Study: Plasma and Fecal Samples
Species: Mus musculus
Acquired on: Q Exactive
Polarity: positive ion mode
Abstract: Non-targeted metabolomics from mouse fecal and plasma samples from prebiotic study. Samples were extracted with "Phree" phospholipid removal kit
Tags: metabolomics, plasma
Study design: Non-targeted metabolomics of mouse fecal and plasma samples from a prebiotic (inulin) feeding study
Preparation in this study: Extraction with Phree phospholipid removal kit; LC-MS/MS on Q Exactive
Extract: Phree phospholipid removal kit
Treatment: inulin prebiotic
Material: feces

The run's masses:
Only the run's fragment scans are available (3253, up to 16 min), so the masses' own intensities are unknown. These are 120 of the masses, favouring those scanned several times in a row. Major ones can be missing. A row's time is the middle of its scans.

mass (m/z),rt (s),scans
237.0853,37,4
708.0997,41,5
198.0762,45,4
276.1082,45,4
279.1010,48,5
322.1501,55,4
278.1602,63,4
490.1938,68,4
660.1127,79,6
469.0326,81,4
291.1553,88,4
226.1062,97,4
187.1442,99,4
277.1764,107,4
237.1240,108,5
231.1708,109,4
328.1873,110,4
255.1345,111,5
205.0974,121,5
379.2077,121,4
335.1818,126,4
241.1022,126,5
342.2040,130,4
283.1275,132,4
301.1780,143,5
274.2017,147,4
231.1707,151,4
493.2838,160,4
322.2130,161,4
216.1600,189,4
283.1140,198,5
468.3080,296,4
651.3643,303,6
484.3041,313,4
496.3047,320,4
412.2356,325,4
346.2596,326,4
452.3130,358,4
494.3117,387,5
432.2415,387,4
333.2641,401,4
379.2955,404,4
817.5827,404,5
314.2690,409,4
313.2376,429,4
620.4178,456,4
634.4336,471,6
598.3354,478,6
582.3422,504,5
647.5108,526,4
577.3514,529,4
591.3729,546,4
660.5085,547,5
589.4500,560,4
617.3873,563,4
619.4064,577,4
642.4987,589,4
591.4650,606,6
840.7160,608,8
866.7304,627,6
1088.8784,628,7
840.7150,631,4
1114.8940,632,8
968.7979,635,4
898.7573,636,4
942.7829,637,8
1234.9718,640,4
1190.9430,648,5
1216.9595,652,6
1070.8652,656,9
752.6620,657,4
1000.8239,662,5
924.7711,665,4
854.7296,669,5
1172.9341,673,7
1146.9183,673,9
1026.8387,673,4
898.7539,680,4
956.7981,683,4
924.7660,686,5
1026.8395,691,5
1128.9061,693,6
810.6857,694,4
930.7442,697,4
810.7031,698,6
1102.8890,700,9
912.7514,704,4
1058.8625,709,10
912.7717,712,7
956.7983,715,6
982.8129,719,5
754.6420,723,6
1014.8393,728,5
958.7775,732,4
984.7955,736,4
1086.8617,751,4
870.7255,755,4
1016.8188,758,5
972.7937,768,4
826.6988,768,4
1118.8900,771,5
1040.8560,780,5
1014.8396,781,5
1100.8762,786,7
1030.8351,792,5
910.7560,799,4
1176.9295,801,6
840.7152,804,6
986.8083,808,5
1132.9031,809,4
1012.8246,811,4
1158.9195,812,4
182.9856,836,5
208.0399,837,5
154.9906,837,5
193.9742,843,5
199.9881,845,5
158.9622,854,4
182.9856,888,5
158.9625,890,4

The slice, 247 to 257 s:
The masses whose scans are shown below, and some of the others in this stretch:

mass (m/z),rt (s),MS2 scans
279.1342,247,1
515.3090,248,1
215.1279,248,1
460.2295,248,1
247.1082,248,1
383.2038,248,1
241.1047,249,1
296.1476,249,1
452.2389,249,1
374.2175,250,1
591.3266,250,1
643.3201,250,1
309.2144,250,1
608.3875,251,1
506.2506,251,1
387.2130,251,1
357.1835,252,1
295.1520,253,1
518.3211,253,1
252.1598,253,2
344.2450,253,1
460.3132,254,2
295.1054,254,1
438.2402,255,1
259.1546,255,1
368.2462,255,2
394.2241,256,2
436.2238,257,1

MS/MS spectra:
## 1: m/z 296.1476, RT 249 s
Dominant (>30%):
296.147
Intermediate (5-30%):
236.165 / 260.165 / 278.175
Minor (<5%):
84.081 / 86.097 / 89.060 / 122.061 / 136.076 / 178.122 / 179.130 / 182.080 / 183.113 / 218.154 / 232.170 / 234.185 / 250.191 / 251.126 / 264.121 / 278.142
Best ion formula, uncertain: C13H23NNaO5+. Another ion of the same compound would help confirm this.

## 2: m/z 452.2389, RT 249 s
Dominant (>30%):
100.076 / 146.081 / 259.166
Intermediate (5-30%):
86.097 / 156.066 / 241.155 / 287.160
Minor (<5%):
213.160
Ion C22H34N3O7+, likely [M+H]+ of C22H33N3O7; structure open. Likely class: Carboxylic acids and derivatives.
Peaks: 287.160 = C13H23N2O5+; 259.166 = C12H23N2O4+; 241.155 = C12H21N2O3+; 213.160 = C11H21N2O2+; 156.066 = C7H10NO3+; 146.081 = C6H12NO3+; 100.076 = C5H10NO+; 86.097 = C5H12N+

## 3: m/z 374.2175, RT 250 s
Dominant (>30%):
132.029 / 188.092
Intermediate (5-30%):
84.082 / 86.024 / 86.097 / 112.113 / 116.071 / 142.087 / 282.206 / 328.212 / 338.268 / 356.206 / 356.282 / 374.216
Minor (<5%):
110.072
Ion C18H32NO7+, likely [M+H]+ of C18H31NO7; structure open.
Peaks: 374.216 = C18H32NO7+ (precursor); 328.212 = C17H30NO5+; 282.206 = C16H28NO3+; 188.092 = C8H14NO4+; 142.087 = C7H12NO2+; 132.029 = C4H6NO4+; 116.071 = C5H10NO2+; 112.113 = C7H14N+; 86.097 = C5H12N+; 86.024 = C3H4NO2+; 84.082 = C5H10N+

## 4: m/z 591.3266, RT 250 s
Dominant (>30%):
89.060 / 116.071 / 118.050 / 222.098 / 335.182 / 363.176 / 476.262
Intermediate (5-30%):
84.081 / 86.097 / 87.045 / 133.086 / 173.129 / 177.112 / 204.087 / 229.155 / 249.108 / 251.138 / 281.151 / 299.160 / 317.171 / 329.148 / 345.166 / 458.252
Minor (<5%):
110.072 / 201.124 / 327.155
Fragments with one fitting formula: 133.086 C6H13O3+, 118.050 C4H8NO3+, 116.071 C5H10NO2+, 89.060 C4H9O2+, 87.045 C4H7O2+, 86.097 C5H12N+, 84.081 C5H10N+. Possible markers: 133.086 (polyethylene glycol unit), 89.060 (polyethylene glycol unit), 86.097 (leucine or isoleucine immonium). Ranked ion formulas (unconfirmed): C31H47N2O9+, score 0.14. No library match.

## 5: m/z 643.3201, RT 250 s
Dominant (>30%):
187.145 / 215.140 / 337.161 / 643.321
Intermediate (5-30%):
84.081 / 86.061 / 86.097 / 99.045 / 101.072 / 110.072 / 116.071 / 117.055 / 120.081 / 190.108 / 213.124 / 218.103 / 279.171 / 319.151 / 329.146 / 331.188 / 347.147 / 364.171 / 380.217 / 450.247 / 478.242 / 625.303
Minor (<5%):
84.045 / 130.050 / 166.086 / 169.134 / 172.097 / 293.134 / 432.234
Fragments with one fitting formula: 120.081 C8H10N+, 117.055 C5H9O3+, 116.071 C5H10NO2+, 101.072 C4H9N2O+, 99.045 C5H7O2+, 86.097 C5H12N+, 86.061 C4H8NO+, 84.081 C5H10N+. Possible markers: 86.097 (leucine or isoleucine immonium). No formula scored well. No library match.

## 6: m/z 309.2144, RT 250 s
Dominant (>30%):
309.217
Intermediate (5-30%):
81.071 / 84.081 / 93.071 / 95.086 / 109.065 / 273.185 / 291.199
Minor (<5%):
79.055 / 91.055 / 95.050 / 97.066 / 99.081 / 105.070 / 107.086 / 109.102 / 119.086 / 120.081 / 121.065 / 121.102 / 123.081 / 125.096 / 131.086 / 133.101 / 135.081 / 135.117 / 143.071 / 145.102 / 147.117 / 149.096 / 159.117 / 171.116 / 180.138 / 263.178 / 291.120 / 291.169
Fragments with one fitting formula: 143.071 C7H11O3+, 125.096 C8H13O+, 109.102 C8H13+, 109.065 C7H9O+, 107.086 C8H11+, 105.070 C8H9+, 99.081 C6H11O+, 97.066 C6H9O+, 95.086 C7H11+, 95.050 C6H7O+, 93.071 C7H9+, 91.055 C7H7+, 84.081 C5H10N+, 81.071 C6H9+, 79.055 C6H7+. Possible markers: 91.055 (benzyl or tropylium), 84.081 (lysine or pipecolate immonium). No formula scored well. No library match.

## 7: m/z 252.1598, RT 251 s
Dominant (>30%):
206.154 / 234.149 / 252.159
Ion C14H22NO3+, likely [M+H]+ of C14H21NO3; structure open.
Peaks: 252.159 = C14H22NO3+ (precursor); 234.149 = C14H20NO2+; 206.154 = C13H20NO+
Possible structures for C14H21NO3 [M+H]+ (probability): CC(C)CC(NCCc1ccc(O)cc1)C(=O)O: 10%; 8-(5-hydroxy-6-methyl-2-pyridinyl)octanoic acid, Cc1nc(CCCCCCCC(=O)O)ccc1O: 6%; 2-[(2-hydroxy-2-phenylethyl)amino]-4-methylpentanoic acid, CC(C)CC(NCC(O)c1ccccc1)C(=O)O: 5%; not listed: 79%

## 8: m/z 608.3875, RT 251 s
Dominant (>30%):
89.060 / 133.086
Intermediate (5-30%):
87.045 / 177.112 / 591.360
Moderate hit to HO-PEG13-OH, OCCOCCOCCOCCOCCOCCOCCOCCOCCOCCOCCOCCOCCO; C26H54O14 as [M+NH4]+. The formula is firmer than the structure.
Peaks: 177.112 = C8H17O4+; 133.086 = C6H13O3+; 89.060 = C4H9O2+; 87.045 = C4H7O2+

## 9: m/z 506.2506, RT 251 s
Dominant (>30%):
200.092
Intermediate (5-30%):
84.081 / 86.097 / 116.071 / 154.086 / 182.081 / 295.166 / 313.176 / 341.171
Ion C25H36N3O8+, likely [M+H]+ of C25H35N3O8; structure open.
Peaks: 341.171 = C16H25N2O6+; 313.176 = C15H25N2O5+; 295.166 = C15H23N2O4+; 200.092 = C9H14NO4+; 182.081 = C9H12NO3+; 154.086 = C8H12NO2+; 116.071 = C5H10NO2+; 86.097 = C5H12N+; 84.081 = C5H10N+

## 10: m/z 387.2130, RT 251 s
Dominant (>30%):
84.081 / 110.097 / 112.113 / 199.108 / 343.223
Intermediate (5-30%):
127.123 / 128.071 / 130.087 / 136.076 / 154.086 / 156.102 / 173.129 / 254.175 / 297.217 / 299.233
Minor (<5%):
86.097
Level 4: C18H30N2O7 | [M+H]+.
Peaks: 343.223 = C17H31N2O5+; 299.233 = C16H31N2O3+; 297.217 = C16H29N2O3+; 254.175 = C14H24NO3+; 199.108 = C9H15N2O3+; 173.129 = C8H17N2O2+; 156.102 = C8H14NO2+; 154.086 = C8H12NO2+; 136.076 = C8H10NO+; 130.087 = C6H12NO2+; 128.071 = C6H10NO2+; 127.123 = C7H15N2+; 112.113 = C7H14N+; 110.097 = C7H12N+; 86.097 = C5H12N+; 84.081 = C5H10N+

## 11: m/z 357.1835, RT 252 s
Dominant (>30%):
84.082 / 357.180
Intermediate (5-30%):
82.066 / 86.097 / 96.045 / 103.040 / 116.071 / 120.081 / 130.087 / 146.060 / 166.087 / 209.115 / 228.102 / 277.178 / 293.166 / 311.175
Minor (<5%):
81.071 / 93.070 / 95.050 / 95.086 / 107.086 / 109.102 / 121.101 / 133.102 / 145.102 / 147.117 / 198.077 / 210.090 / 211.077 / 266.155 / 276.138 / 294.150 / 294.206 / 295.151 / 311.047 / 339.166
Ion C20H25N2O4+, likely [M+H]+ of C20H24N2O4; structure open.
Peaks: 357.180 = C20H25N2O4+ (precursor); 311.175 = C19H23N2O2+; 294.150 = C19H20NO2+; 293.166 = C19H21N2O+; 276.138 = C19H18NO+; 266.155 = C18H20NO+; 228.102 = C14H14NO2+; 198.077 = C9H12NO4+; 166.087 = C9H12NO2+; 147.117 = C11H15+; 146.060 = C9H8NO+; 145.102 = C11H13+; 133.102 = C10H13+; 130.087 = C6H12NO2+; 120.081 = C8H10N+; 116.071 = C5H10NO2+; 109.102 = C8H13+; 107.086 = C8H11+; 103.040 = C4H7O3+; 96.045 = C5H6NO+; 95.086 = C7H11+; 95.050 = C6H7O+; 93.070 = C7H9+; 86.097 = C5H12N+; 84.082 = C5H10N+; 82.066 = C5H8N+; 81.071 = C6H9+

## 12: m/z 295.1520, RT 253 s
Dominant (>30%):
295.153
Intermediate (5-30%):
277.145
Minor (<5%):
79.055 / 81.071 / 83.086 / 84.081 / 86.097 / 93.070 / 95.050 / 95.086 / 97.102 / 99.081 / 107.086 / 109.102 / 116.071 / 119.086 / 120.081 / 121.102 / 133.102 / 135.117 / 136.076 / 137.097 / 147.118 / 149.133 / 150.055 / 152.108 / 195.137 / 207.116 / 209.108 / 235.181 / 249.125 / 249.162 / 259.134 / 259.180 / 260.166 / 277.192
Fragments with one fitting formula: 152.108 C9H14NO+, 149.133 C11H17+, 137.097 C9H13O+, 136.076 C8H10NO+, 135.117 C10H15+, 133.102 C10H13+, 120.081 C8H10N+, 119.086 C9H11+, 116.071 C5H10NO2+, 109.102 C8H13+, 107.086 C8H11+, 99.081 C6H11O+, 97.102 C7H13+, 95.086 C7H11+, 95.050 C6H7O+, 93.070 C7H9+, 86.097 C5H12N+, 84.081 C5H10N+, 83.086 C6H11+, 81.071 C6H9+, 79.055 C6H7+. Possible markers: 120.081 (phenylalanine immonium), 84.081 (lysine or pipecolate immonium). No formula scored well. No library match.

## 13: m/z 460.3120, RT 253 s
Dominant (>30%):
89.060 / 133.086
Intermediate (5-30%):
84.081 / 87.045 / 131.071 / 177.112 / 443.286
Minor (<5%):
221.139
Ion C20H46NO10+, likely [M+NH4]+ of C20H42O10; structure open. Likely class: Organooxygen compounds.
Peaks: 443.286 = C20H43O10+; 221.139 = C10H21O5+; 177.112 = C8H17O4+; 133.086 = C6H13O3+; 131.071 = C6H11O3+; 89.060 = C4H9O2+; 87.045 = C4H7O2+
Possible structures for C20H42O10 [M+NH4]+ (probability): OCCOCCOCCOCCOCCCCOCCOCCOCCOCCO: 48%; PEG-10EO, CCOCCOCCOCCOCCOCCOCCOCCOCCOCCO: 8%; not listed: 44%

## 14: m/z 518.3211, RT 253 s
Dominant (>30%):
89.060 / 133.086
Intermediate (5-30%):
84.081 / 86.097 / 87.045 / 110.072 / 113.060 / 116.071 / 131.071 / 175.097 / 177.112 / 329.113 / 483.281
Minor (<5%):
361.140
Fragments with one fitting formula: 133.086 C6H13O3+, 131.071 C6H11O3+, 116.071 C5H10NO2+, 113.060 C6H9O2+, 89.060 C4H9O2+, 87.045 C4H7O2+, 86.097 C5H12N+, 84.081 C5H10N+. Possible markers: 133.086 (polyethylene glycol unit), 89.060 (polyethylene glycol unit). No formula scored well. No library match.

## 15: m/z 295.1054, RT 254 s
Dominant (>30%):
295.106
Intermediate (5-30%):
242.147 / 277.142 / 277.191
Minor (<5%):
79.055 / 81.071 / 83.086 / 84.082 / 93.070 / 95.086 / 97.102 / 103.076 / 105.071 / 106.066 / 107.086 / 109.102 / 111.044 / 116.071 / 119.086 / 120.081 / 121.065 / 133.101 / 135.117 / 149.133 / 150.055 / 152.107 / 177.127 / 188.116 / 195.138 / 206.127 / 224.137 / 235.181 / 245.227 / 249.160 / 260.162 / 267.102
Composition C15H16N2NaO3+; not identified further. Another ion of the same compound would help confirm this.

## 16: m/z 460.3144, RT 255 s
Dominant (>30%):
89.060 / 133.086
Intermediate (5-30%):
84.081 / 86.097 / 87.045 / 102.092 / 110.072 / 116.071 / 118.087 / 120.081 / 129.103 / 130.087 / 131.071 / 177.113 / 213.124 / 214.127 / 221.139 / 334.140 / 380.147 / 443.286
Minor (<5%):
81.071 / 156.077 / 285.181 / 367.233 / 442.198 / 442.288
Composition C20H46NO10+; not identified further. Likely class: Organooxygen compounds. A better scan would help confirm this.
Peaks: 443.286 = C20H43O10+; 367.233 = C17H35O8+; 221.139 = C10H21O5+; 177.113 = C8H17O4+; 133.086 = C6H13O3+; 131.071 = C6H11O3+; 89.060 = C4H9O2+; 87.045 = C4H7O2+; 81.071 = C6H9+

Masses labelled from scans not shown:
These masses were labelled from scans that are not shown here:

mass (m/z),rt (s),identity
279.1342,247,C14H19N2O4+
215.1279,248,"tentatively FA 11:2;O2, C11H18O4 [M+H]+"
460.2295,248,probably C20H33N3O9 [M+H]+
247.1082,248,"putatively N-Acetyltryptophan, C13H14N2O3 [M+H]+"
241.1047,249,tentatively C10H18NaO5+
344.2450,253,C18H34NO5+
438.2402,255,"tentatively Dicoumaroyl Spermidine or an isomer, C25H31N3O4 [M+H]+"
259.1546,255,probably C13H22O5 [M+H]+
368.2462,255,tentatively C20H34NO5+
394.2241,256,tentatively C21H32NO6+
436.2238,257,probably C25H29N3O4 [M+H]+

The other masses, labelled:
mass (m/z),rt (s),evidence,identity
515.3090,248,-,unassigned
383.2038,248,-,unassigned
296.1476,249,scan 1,tentatively C13H23NNaO5+
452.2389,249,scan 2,probably C22H33N3O7 [M+H]+
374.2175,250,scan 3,probably C18H31NO7 [M+H]+
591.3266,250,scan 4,unassigned
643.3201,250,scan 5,unassigned
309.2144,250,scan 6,unassigned
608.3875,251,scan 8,"tentatively HO-PEG13-OH or an isomer, C26H54O14 [M+NH4]+, usually a lab contaminant"
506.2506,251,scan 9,probably C25H35N3O8 [M+H]+
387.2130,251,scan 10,probably C18H30N2O7 [M+H]+
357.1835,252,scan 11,probably C20H24N2O4 [M+H]+
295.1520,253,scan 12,unassigned
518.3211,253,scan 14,unassigned
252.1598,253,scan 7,probably C14H21NO3 [M+H]+
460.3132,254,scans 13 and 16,probably C20H42O10 [M+NH4]+
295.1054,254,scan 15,probably C15H16N2NaO3+